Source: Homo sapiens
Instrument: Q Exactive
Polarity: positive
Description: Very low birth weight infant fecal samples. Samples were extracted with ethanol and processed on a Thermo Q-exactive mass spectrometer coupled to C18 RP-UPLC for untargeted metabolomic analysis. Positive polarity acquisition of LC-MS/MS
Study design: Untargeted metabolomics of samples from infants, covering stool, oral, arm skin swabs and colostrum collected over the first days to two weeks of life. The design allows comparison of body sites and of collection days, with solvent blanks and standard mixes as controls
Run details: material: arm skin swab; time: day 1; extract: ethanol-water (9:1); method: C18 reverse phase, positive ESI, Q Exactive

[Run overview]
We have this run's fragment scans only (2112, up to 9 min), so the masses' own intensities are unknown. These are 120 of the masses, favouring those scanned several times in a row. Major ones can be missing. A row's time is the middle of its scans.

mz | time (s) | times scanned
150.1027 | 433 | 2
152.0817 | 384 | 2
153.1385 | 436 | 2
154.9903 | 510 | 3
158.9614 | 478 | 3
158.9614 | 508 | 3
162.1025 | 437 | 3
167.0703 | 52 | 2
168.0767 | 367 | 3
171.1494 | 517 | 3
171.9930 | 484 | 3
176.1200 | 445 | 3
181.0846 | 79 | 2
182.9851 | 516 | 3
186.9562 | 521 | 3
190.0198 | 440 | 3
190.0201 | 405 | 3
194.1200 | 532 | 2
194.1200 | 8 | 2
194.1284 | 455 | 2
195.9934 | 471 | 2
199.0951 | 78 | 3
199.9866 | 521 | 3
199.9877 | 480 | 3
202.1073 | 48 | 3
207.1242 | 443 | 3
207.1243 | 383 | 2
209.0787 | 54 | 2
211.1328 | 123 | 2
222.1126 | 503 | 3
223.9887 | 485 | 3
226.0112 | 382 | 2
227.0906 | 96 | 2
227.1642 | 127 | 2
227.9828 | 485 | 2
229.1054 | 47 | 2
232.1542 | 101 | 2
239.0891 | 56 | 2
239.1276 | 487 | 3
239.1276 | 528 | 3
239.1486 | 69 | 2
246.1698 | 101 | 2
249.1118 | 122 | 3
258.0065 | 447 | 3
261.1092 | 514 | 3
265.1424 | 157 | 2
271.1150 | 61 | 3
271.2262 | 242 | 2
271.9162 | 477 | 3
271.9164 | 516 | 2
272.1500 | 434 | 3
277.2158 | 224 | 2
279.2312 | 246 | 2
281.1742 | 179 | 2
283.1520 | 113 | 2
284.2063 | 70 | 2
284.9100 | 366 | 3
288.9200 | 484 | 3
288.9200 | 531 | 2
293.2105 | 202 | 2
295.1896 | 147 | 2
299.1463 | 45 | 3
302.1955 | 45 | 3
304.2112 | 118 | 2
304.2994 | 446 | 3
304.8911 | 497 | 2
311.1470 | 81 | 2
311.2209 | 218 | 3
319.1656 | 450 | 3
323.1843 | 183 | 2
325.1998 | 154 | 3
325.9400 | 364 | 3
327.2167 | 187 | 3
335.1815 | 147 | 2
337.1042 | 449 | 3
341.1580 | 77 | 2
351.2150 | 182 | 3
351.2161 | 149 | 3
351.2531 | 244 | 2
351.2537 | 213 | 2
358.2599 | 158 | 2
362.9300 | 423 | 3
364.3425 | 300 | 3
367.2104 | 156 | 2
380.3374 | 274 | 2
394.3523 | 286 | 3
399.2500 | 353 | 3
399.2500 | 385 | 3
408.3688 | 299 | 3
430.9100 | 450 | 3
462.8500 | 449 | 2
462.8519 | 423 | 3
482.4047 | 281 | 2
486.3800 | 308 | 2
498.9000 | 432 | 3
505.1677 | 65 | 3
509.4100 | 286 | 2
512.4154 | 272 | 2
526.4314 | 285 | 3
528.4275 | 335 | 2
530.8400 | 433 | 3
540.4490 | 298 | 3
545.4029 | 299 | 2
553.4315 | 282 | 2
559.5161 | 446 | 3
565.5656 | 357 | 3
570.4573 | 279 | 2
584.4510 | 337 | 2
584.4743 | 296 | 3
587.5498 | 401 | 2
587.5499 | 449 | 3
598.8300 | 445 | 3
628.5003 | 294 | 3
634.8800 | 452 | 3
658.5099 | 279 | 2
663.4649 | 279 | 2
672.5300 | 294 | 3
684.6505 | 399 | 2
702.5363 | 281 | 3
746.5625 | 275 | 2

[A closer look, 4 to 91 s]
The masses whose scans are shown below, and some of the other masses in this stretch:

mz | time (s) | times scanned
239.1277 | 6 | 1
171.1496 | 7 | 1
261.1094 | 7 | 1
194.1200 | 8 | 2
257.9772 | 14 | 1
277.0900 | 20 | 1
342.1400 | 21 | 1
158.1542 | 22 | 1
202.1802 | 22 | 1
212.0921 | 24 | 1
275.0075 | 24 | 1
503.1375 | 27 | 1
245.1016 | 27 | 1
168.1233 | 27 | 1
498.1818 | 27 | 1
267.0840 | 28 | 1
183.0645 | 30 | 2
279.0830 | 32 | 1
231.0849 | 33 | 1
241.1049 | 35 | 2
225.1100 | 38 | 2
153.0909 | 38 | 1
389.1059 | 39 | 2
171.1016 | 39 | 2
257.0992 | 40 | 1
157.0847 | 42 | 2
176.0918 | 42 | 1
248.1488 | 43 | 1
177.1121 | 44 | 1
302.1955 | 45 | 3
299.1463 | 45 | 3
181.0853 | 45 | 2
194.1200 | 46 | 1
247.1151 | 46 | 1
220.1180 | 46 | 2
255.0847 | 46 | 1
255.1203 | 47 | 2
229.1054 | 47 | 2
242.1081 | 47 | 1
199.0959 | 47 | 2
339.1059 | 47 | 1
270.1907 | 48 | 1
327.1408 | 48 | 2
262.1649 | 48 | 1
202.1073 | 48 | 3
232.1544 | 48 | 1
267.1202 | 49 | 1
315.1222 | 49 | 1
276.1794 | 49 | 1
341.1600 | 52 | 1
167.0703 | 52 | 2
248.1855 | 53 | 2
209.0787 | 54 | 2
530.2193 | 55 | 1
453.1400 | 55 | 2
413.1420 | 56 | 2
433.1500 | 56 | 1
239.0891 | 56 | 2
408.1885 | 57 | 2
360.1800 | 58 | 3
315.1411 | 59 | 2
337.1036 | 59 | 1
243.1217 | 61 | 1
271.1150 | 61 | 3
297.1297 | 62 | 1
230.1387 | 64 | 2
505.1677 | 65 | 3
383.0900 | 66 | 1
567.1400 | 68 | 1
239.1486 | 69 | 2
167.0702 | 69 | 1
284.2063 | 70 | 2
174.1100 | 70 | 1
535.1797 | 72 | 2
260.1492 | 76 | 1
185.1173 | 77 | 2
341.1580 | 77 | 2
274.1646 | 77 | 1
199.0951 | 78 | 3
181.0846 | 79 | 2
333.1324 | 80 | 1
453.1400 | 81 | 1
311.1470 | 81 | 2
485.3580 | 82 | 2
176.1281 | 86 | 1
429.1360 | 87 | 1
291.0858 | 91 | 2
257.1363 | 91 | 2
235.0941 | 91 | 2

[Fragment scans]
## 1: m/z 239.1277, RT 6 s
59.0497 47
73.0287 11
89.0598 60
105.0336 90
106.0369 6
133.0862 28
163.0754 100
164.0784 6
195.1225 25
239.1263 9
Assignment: Likely formula C13H18O4 ([M+H]+, ion C13H19O4+).
Peak assignments:
59.0497 = C3H7O+ (loss of C10H12O3)
73.0287 = C3H5O2+ (loss of C10H14O2)
89.0598 = C4H9O2+ (loss of C9H10O2)
105.0336 = C7H5O+ (loss of C6H14O3)
133.0862 = C6H13O3+ (loss of C7H6O)
163.0754 = C10H11O2+ (loss of C3H8O2)
239.1263 = precursor
Candidates for C13H18O4 [M+H]+, with the chance of each:
2-[2-(2-methoxyethoxy)ethoxy]-1-phenylethanone, COCCOCCOCC(=O)c1ccccc1 14%
1-(2-hydroxypropoxy)propan-2-yl benzoate, CC(O)COCC(C)OC(=O)c1ccccc1 9%
other 77%

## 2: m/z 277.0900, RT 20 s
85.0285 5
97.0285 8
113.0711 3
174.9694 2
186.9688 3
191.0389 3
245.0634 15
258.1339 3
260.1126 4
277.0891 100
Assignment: Likely formula C9H18O8 ([M+Na]+, ion C9H18NaO8+).
Peak assignments:
85.0285 = C4H5O2+
97.0285 = C5H5O2+
245.0634 = C8H14NaO7+ (loss of CH4O)
277.0891 = precursor
Candidates for C9H18O8 [M+Na]+, with the chance of each:
2-methoxy-6-(1,2,3-trihydroxypropyl)oxane-3,4,5-triol, COC1OC(C(O)C(O)CO)C(O)C(O)C1O 10%
COC1(CO)OC(C(O)CO)C(O)C(O)C1O (in silico) 5%
other 85%

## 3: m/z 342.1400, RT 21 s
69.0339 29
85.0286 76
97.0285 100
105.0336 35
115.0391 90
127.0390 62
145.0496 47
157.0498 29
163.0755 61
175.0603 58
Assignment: Likely formula C12H20O10 ([M+NH4]+, ion C12H24NO10+).
Peak assignments:
69.0339 = C4H5O+
85.0286 = C4H5O2+
97.0285 = C5H5O2+
105.0336 = C7H5O+
115.0391 = C5H7O3+
127.0390 = C6H7O3+
145.0496 = C6H9O4+ (loss of C6H15NO6)
157.0498 = C7H9O4+
163.0755 = C10H11O2+
175.0603 = C7H11O5+ (loss of C5H13NO5)

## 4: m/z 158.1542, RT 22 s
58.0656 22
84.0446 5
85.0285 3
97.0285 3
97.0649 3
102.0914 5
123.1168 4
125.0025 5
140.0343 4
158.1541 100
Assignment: Ion formula C9H20NO+; adduct and structure open.
Peak assignments:
58.0656 = C3H8N+ (loss of C6H12O)
102.0914 = C5H12NO+ (loss of C4H8)
123.1168 = C9H15+ (loss of H2O + NH3)
158.1541 = precursor
Candidates for C9H19NO [M+H]+, with the chance of each:
2,2,6,6-Tetramethyl-4-piperidinol, CC1(C)CC(O)CC(C)(C)N1 38%
other 62%

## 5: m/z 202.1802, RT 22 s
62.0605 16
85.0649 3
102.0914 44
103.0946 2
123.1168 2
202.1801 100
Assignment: 4-Hydroxy-1-(2-hydroxyethyl)-2,2,6,6-tetramethylpiperidine, C11H23NO2, [M+H]+, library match (level 2). SMILES CC1(C)CC(O)CC(C)(C)N1CCO Stereochemistry is not determined.
Peak assignments:
62.0605 = C2H8NO+ (loss of C9H16O)
85.0649 = C5H9O+ (loss of C6H15NO)
102.0914 = C5H12NO+ (loss of C6H12O)
123.1168 = C9H15+
202.1801 = precursor

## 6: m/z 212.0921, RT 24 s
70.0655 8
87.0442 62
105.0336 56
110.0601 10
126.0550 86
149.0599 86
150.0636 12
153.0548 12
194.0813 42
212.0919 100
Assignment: Ion formula C10H14NO4+; adduct and structure open.
Peak assignments:
70.0655 = C4H8N+ (loss of C6H6O4)
87.0442 = C4H7O2+ (loss of C6H7NO2)
105.0336 = C7H5O+ (loss of C3H9NO3)
110.0601 = C6H8NO+ (loss of C4H6O3)
126.0550 = C6H8NO2+ (loss of C4H6O2)
149.0599 = C9H9O2+ (loss of CH5NO2)
153.0548 = C8H9O3+ (loss of C2H5NO)
194.0813 = C10H12NO3+ (loss of H2O)
212.0919 = precursor

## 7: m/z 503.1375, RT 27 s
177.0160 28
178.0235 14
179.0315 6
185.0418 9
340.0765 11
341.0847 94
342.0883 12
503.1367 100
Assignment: Likely formula C19H28O14 ([M+Na]+, ion C19H28NaO14+).
Peak assignments:
177.0160 = C7H6NaO4+
178.0235 = C7H7NaO4+•
179.0315 = C7H8NaO4+
185.0418 = C6H10NaO5+
340.0765 = C13H17NaO9+•
341.0847 = C13H18NaO9+ (loss of C6H10O5)
503.1367 = precursor
Candidates for C19H28O14 [M+Na]+, with the chance of each:
COc1cc(O)cc(OC2OC(CO)C(O)C(O)C2O)c1OC1OC(CO)C(O)C(O)C1O (in silico) 11%
COc1c(OC2OC(CO)C(O)C(O)C2O)ccc(OC2OC(CO)C(O)C(O)C2O)c1O (in silico) 4%
COc1cc(OC2OC(CO)C(O)C(O)C2O)cc(O)c1OC1OC(CO)C(O)C(O)C1O (in silico) 4%
other 81%

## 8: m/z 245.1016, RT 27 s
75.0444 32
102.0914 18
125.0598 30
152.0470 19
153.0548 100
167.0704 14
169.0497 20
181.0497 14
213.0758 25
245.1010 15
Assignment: Likely formula C11H16O6 ([M+H]+, ion C11H17O6+).
Peak assignments:
75.0444 = C3H7O2+ (loss of C8H10O4)
125.0598 = C7H9O2+ (loss of C4H8O4)
152.0470 = C8H8O3+•
153.0548 = C8H9O3+ (loss of C3H8O3)
167.0704 = C9H11O3+ (loss of C2H6O3)
169.0497 = C8H9O4+ (loss of C3H8O2)
181.0497 = C9H9O4+
213.0758 = C10H13O5+ (loss of CH4O)
245.1010 = precursor

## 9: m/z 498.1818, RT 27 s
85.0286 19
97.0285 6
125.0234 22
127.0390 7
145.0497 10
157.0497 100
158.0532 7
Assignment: Comes out with scan 7, and the two masses fit one molecule, C19H28O14, as [M+Na]+ there and [M+NH4]+ here. The ion is then C19H32NO14+.
Peak assignments:
85.0286 = C4H5O2+
97.0285 = C5H5O2+
127.0390 = C6H7O3+
145.0497 = C6H9O4+
157.0497 = C7H9O4+

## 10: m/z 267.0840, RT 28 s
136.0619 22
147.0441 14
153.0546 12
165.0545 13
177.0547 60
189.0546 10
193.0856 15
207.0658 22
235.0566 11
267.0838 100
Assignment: Appears at about the same time as scan 8, and the two masses fit one molecule, C11H16O6, as [M+H]+ there and [M+Na]+ here. So this ion is probably C11H16NaO6+.
Peak assignments:
147.0441 = C9H7O2+
153.0546 = C8H9O3+ (loss of C3H7NaO3)
165.0545 = C9H9O3+
177.0547 = C10H9O3+
189.0546 = C11H9O3+
193.0856 = C11H13O3+
207.0658 = C11H11O4+
235.0566 = C10H12NaO5+ (loss of CH4O)
267.0838 = precursor

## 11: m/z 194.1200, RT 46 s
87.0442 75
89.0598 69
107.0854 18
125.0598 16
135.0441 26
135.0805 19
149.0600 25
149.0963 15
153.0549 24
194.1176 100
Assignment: Likely formula C11H15NO2 ([M+H]+, ion C11H16NO2+).
Peak assignments:
87.0442 = C4H7O2+ (loss of C7H9N)
107.0854 = C8H11+ (loss of C3H5NO2)
125.0598 = C7H9O2+ (loss of C4H7N)
135.0441 = C8H7O2+ (loss of C3H9N)
135.0805 = C9H11O+ (loss of C2H5NO)
149.0600 = C9H9O2+ (loss of C2H7N)
149.0963 = C10H13O+ (loss of CH3NO)
194.1176 = precursor

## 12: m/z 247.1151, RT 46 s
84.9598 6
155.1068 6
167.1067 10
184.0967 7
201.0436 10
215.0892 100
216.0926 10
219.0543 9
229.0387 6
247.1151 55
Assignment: Tentative composition C9H20NaO6+. This scan alone may not settle the call.
Peak assignments:
155.1068 = C9H15O2+
215.0892 = C8H16NaO5+ (loss of CH4O)
247.1151 = precursor

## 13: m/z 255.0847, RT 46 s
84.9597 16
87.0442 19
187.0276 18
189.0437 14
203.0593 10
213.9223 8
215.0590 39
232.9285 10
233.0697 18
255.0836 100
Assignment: Tentative composition C10H16NaO6+. This scan alone may not settle the call.

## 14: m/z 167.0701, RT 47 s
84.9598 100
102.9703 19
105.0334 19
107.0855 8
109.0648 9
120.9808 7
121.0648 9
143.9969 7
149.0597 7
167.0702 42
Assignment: Ion formula C9H11O3+; adduct and structure open. May be an in-source fragment. Some main peaks are unassigned, so the spectrum may be mixed.

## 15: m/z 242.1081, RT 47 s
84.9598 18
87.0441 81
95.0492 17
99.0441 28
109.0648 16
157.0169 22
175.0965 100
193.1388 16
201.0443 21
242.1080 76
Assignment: No annotation.

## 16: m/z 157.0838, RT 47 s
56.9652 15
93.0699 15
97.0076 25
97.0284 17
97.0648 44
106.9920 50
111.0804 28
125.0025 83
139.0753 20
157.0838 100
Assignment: Tentative composition C6H14NaO3+. This scan alone may not settle the call. Some main peaks are unassigned, so the spectrum may be mixed.

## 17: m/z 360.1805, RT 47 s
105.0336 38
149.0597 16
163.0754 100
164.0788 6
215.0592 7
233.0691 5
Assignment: Ion formula C20H26NO5+; adduct and structure open. This scan alone may not settle the call.
Peak assignments:
105.0336 = C7H5O+
149.0597 = C9H9O2+
163.0754 = C10H11O2+ (loss of C10H15NO3)

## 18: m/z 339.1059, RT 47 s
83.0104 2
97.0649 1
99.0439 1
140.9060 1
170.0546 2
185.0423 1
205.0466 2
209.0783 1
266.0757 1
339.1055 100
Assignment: Tentative composition C14H20NaO8+. This scan alone may not settle the call.
Peak assignments:
83.0104 = C2H4NaO2+
97.0649 = C6H9O+
99.0439 = C5H7O2+
185.0423 = C6H10NaO5+ (loss of C8H10O3)
205.0466 = C9H10NaO4+ (loss of C5H10O4)
209.0783 = C9H14NaO4+ (loss of C5H6O4)
266.0757 = C11H15NaO6+•
339.1055 = precursor

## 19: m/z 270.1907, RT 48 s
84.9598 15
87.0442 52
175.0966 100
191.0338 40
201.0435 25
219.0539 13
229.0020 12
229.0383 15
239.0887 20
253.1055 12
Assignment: Tentative composition C11H28NO6+.

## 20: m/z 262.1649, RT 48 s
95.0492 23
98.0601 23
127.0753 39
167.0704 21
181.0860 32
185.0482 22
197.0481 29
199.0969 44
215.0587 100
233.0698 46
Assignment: Likely formula C12H23NO5 ([M+H]+, ion C12H24NO5+). This scan alone may not settle the call.
Peak assignments:
95.0492 = C6H7O+
98.0601 = C5H8NO+ (loss of C7H16O4)
127.0753 = C7H11O2+ (loss of C5H13NO3)
167.0704 = C9H11O3+
181.0860 = C10H13O3+
199.0969 = C10H15O4+

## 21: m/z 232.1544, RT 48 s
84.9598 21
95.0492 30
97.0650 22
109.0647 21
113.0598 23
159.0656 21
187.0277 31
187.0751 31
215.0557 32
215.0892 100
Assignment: Likely formula C11H18O4 ([M+NH4]+, ion C11H22NO4+). Some main peaks are unassigned, so the spectrum may be mixed.

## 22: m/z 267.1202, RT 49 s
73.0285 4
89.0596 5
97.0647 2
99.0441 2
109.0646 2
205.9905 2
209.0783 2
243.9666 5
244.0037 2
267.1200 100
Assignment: Likely formula C12H20O5 ([M+Na]+, ion C12H20NaO5+). This scan alone may not settle the call.
Peak assignments:
73.0285 = C3H5O2+ (loss of C9H15NaO3)
89.0596 = C4H9O2+ (loss of C8H11NaO3)
97.0647 = C6H9O+ (loss of C6H11NaO4)
99.0441 = C5H7O2+ (loss of C7H13NaO3)
109.0646 = C7H9O+ (loss of C5H11NaO4)
209.0783 = C9H14NaO4+ (loss of C3H6O)
267.1200 = precursor

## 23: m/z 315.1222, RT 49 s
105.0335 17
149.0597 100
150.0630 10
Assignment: Likely Diethylene glycol dibenzoate, O=C(OCCOCCOC(=O)c1ccccc1)c1ccccc1 (C18H18O5, [M+H]+).
Peak assignments:
105.0335 = C7H5O+ benzoyl
149.0597 = C9H9O2+ (piece *CCOC(=O)c1ccccc1)
Candidates for C18H18O5 [M+H]+, with the chance of each:
Diethylene glycol dibenzoate, O=C(OCCOCCOC(=O)c1ccccc1)c1ccccc1 84%
other 16%

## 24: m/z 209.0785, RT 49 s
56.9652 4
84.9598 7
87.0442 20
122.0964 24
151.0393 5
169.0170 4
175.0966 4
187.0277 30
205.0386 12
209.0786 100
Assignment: Ion formula C9H14NaO4+; adduct and structure open. Another ion of the same compound would help confirm this.

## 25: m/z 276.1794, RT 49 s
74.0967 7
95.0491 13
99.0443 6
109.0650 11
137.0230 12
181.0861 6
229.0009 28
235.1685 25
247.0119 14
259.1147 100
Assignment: Tentative composition C13H26NO5+. Another ion of the same compound would help confirm this. Some main peaks are unassigned, so the spectrum may be mixed.

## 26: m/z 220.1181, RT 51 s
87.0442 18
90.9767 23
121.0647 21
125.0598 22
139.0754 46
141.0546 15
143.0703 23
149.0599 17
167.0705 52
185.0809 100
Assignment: Likely formula C9H14O5 ([M+NH4]+, ion C9H18NO5+).
Peak assignments:
87.0442 = C4H7O2+ (loss of C5H11NO3)
121.0647 = C8H9O+
125.0598 = C7H9O2+
139.0754 = C8H11O2+
141.0546 = C7H9O3+
143.0703 = C7H11O3+ (loss of C2H7NO2)
149.0599 = C9H9O2+
167.0705 = C9H11O3+ (loss of 2 H2O + NH3)
185.0809 = C9H13O4+ (loss of H2O + NH3)
Candidates for C9H14O5 [M+NH4]+, with the chance of each:
3-hydroxy-4-(6-oxooxan-2-yl)butanoic acid, O=C(O)CC(O)CC1CCCC(=O)O1 4%
4-oxononanedioic acid, O=C(O)CCCCC(=O)CCC(=O)O 4%
O=C(O)CCC1CCC(CC(=O)O)O1 (in silico) 3%
other 89%

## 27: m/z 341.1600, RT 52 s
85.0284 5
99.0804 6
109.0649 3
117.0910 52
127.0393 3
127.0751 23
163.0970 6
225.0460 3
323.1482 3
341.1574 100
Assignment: Best formula C17H24O7 as [M+H]+; not identified further.
Peak assignments:
85.0284 = C4H5O2+
99.0804 = C6H11O+
109.0649 = C7H9O+
117.0910 = C6H13O2+
127.0393 = C6H7O3+
127.0751 = C7H11O2+
163.0970 = C7H15O4+ (loss of C10H10O3)
323.1482 = C17H23O6+ (loss of H2O)
341.1574 = precursor

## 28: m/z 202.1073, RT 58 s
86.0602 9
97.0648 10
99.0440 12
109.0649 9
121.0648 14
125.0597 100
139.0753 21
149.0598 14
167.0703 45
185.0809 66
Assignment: Ion formula C9H16NO4+; adduct and structure open.
Peak assignments:
97.0648 = C6H9O+ (loss of C3H7NO3)
99.0440 = C5H7O2+ (loss of C4H9NO2)
109.0649 = C7H9O+ (loss of C2H7NO3)
121.0648 = C8H9O+
125.0597 = C7H9O2+ (loss of C2H7NO2)
139.0753 = C8H11O2+ (loss of CH5NO2)
149.0598 = C9H9O2+ (loss of 2 H2O + NH3)
167.0703 = C9H11O3+ (loss of H2O + NH3)
185.0809 = C9H13O4+ (loss of NH3)

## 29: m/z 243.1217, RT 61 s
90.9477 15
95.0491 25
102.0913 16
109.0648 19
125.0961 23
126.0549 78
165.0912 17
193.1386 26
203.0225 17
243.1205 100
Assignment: No confident match or formula.

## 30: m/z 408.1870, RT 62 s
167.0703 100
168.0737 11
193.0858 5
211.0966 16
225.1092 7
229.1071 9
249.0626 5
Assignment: Likely formula C17H26O10 ([M+NH4]+, ion C17H30NO10+). This scan alone may not settle the call.
Peak assignments:
167.0703 = C9H11O3+
193.0858 = C11H13O3+
211.0966 = C11H15O4+ (loss of C6H15NO6)
229.1071 = C11H17O5+ (loss of C6H13NO5)
Candidates for C17H26O10 [M+NH4]+, with the chance of each:
Todatriol glucoside, COc1cc(CC(O)COC2OC(CO)C(O)C(O)C2O)cc(O)c1OC 17%
COc1cc(CC(O)CO)cc(OC)c1OC1OC(CO)C(O)C(O)C1O 13%
other 70%

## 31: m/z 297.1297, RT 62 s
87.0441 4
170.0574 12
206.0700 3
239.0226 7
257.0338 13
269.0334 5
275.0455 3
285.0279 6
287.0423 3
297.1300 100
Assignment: Small ions: 87.0441 C4H7O2+.

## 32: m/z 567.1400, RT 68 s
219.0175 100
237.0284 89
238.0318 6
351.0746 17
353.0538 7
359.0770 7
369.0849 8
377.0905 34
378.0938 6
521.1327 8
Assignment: Tentative formulas, best first: C31H23N2O9+, score 0.26.

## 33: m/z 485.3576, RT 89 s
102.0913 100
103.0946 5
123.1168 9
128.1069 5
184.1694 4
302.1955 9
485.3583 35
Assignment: Likely CC1(C)CC(OC(=O)CCC(=O)OC2CC(C)(C)N(CCO)C(C)(C)C2)CC(C)(C)N1CCO (C26H48N2O6, [M+H]+).
Peak assignments:
102.0913 = C5H12NO+
123.1168 = C9H15+
128.1069 = C7H14NO+
184.1694 = C11H22NO+ (piece *C1CC(C)(C)N(CCO)C(C)(C)C1)
302.1955 = C15H28NO5+ (piece *OC(=O)CCC(=O)OC1CC(C)(C)N(CCO)C(C)(C)C1)
485.3583 = precursor
Candidates for C26H48N2O6 [M+H]+, with the chance of each:
CC1(C)CC(OC(=O)CCC(=O)OC2CC(C)(C)N(CCO)C(C)(C)C2)CC(C)(C)N1CCO 72%
CCON1C(C)(C)CC(OC(=O)CCC(=O)OC2CC(C)(C)N(OCC)C(C)(C)C2)CC1(C)C 4%
other 24%

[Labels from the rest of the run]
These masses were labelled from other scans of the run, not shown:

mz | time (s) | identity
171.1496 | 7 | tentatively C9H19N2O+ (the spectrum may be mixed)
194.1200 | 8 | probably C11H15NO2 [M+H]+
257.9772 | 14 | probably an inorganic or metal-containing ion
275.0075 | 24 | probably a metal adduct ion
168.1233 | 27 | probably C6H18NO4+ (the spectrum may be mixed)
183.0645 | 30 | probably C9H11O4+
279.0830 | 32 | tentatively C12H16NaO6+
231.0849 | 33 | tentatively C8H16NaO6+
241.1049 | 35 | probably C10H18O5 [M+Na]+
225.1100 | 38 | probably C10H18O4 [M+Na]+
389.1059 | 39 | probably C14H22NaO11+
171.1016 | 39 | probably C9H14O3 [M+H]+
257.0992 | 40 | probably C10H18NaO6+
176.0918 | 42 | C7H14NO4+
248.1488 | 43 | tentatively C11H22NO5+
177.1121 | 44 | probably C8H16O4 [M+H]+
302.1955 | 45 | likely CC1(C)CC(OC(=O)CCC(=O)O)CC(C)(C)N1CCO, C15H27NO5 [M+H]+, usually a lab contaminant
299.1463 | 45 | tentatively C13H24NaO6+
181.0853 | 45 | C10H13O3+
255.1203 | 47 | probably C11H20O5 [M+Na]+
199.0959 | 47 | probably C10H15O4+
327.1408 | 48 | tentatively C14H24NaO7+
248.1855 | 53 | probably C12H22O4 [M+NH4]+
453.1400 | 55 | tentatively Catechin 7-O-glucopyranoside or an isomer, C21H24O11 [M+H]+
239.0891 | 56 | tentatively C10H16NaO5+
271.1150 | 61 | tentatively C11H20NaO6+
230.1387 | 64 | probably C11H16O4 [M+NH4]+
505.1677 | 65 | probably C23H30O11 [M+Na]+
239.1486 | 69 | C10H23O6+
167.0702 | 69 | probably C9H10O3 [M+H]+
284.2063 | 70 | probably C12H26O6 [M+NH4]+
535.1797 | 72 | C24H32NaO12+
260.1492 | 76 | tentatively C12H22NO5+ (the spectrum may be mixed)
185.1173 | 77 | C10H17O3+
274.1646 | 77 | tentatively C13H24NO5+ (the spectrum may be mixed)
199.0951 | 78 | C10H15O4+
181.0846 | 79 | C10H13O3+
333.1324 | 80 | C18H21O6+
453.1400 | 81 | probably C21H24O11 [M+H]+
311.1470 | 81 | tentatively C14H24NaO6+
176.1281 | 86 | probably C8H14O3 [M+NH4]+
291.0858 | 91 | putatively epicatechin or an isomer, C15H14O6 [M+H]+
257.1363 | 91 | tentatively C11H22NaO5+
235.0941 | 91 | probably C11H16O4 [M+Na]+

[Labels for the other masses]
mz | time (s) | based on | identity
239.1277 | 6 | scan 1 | probably C13H18O4 [M+H]+
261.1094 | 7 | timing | probably [M+Na]+ of the molecule that gives 239.1277 (C13H18O4)
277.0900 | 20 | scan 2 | probably C9H18O8 [M+Na]+
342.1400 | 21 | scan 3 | probably C12H20O10 [M+NH4]+
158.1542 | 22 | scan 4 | C9H20NO+
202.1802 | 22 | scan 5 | putatively 4-Hydroxy-1-(2-hydroxyethyl)-2,2,6,6-tetramethylpiperidine, C11H23NO2 [M+H]+, usually a lab contaminant
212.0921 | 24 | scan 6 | C10H14NO4+
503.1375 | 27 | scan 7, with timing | probably [M+Na]+ of the molecule that gives 498.1818 (C19H28O14)
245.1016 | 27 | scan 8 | probably C11H16O6 [M+H]+
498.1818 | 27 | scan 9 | probably C19H28O14 [M+NH4]+
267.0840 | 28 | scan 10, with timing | probably [M+Na]+ of the molecule that gives 245.1016 (C11H16O6)
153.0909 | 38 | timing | probably [M+H-H2O]+ of the molecule that gives 171.1016 (C9H14O3)
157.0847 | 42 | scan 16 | tentatively C6H14NaO3+ (the spectrum may be mixed)
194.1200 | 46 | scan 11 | probably C11H15NO2 [M+H]+
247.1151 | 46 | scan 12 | tentatively C9H20NaO6+
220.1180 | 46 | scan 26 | probably C9H14O5 [M+NH4]+
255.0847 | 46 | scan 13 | tentatively C10H16NaO6+
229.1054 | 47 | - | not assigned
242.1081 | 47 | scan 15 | not assigned
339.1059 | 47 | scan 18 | tentatively C14H20NaO8+
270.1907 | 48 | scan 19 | tentatively C11H28NO6+
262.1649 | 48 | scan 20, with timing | probably [M+NH4]+ of the molecule that gives 267.1202 (C12H20O5)
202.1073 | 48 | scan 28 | C9H16NO4+
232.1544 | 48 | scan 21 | probably C11H18O4 [M+NH4]+ (the spectrum may be mixed)
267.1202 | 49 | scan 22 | probably C12H20O5 [M+Na]+
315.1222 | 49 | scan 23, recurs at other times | likely Diethylene glycol dibenzoate, C18H18O5 [M+H]+, usually a lab contaminant (perhaps background, or a peak's tail)
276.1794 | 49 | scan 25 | tentatively C13H26NO5+ (the spectrum may be mixed)
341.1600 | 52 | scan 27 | probably C17H24O7 [M+H]+
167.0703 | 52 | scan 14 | probably C9H11O3+ (the spectrum may be mixed)
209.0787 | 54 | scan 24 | probably C9H14NaO4+
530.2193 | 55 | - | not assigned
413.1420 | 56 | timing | probably [M+Na]+ of the molecule that gives 408.1885 (C17H26O10)
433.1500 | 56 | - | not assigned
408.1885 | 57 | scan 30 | probably C17H26O10 [M+NH4]+
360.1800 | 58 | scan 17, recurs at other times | probably C20H26NO5+ (perhaps background, or a peak's tail)
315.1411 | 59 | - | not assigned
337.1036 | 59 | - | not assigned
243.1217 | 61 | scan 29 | not assigned
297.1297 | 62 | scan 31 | not assigned
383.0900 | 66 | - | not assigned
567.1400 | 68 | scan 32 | not assigned
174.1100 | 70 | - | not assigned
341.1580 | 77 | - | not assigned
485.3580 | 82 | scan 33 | likely CC1(C)CC(OC(=O)CCC(=O)OC2CC(C)(C)N(CCO)C(C)(C)C2)CC(C)(C)N1CCO, C26H48N2O6 [M+H]+, usually a lab contaminant
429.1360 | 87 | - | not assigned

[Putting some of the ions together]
- At 6 s, 2 masses probably come from one molecule, C13H18O4: 239.1277 [M+H]+ and 261.1094 [M+Na]+.
- At 27 s, 2 masses probably come from one molecule, C11H16O6: 245.1016 [M+H]+ and 267.0840 [M+Na]+.
- At 27 s, 2 masses probably come from one molecule, C19H28O14: 498.1818 [M+NH4]+ and 503.1375 [M+Na]+.
- At 39 s, 2 masses probably come from one molecule, C9H14O3: 171.1016 [M+H]+ and 153.0909 [M+H-H2O]+.
- At 49 s, 2 masses probably come from one molecule, C12H20O5: 267.1202 [M+Na]+ and 262.1649 [M+NH4]+.
- At 57 s, 2 masses probably come from one molecule, C17H26O10: 408.1885 [M+NH4]+ and 413.1420 [M+Na]+.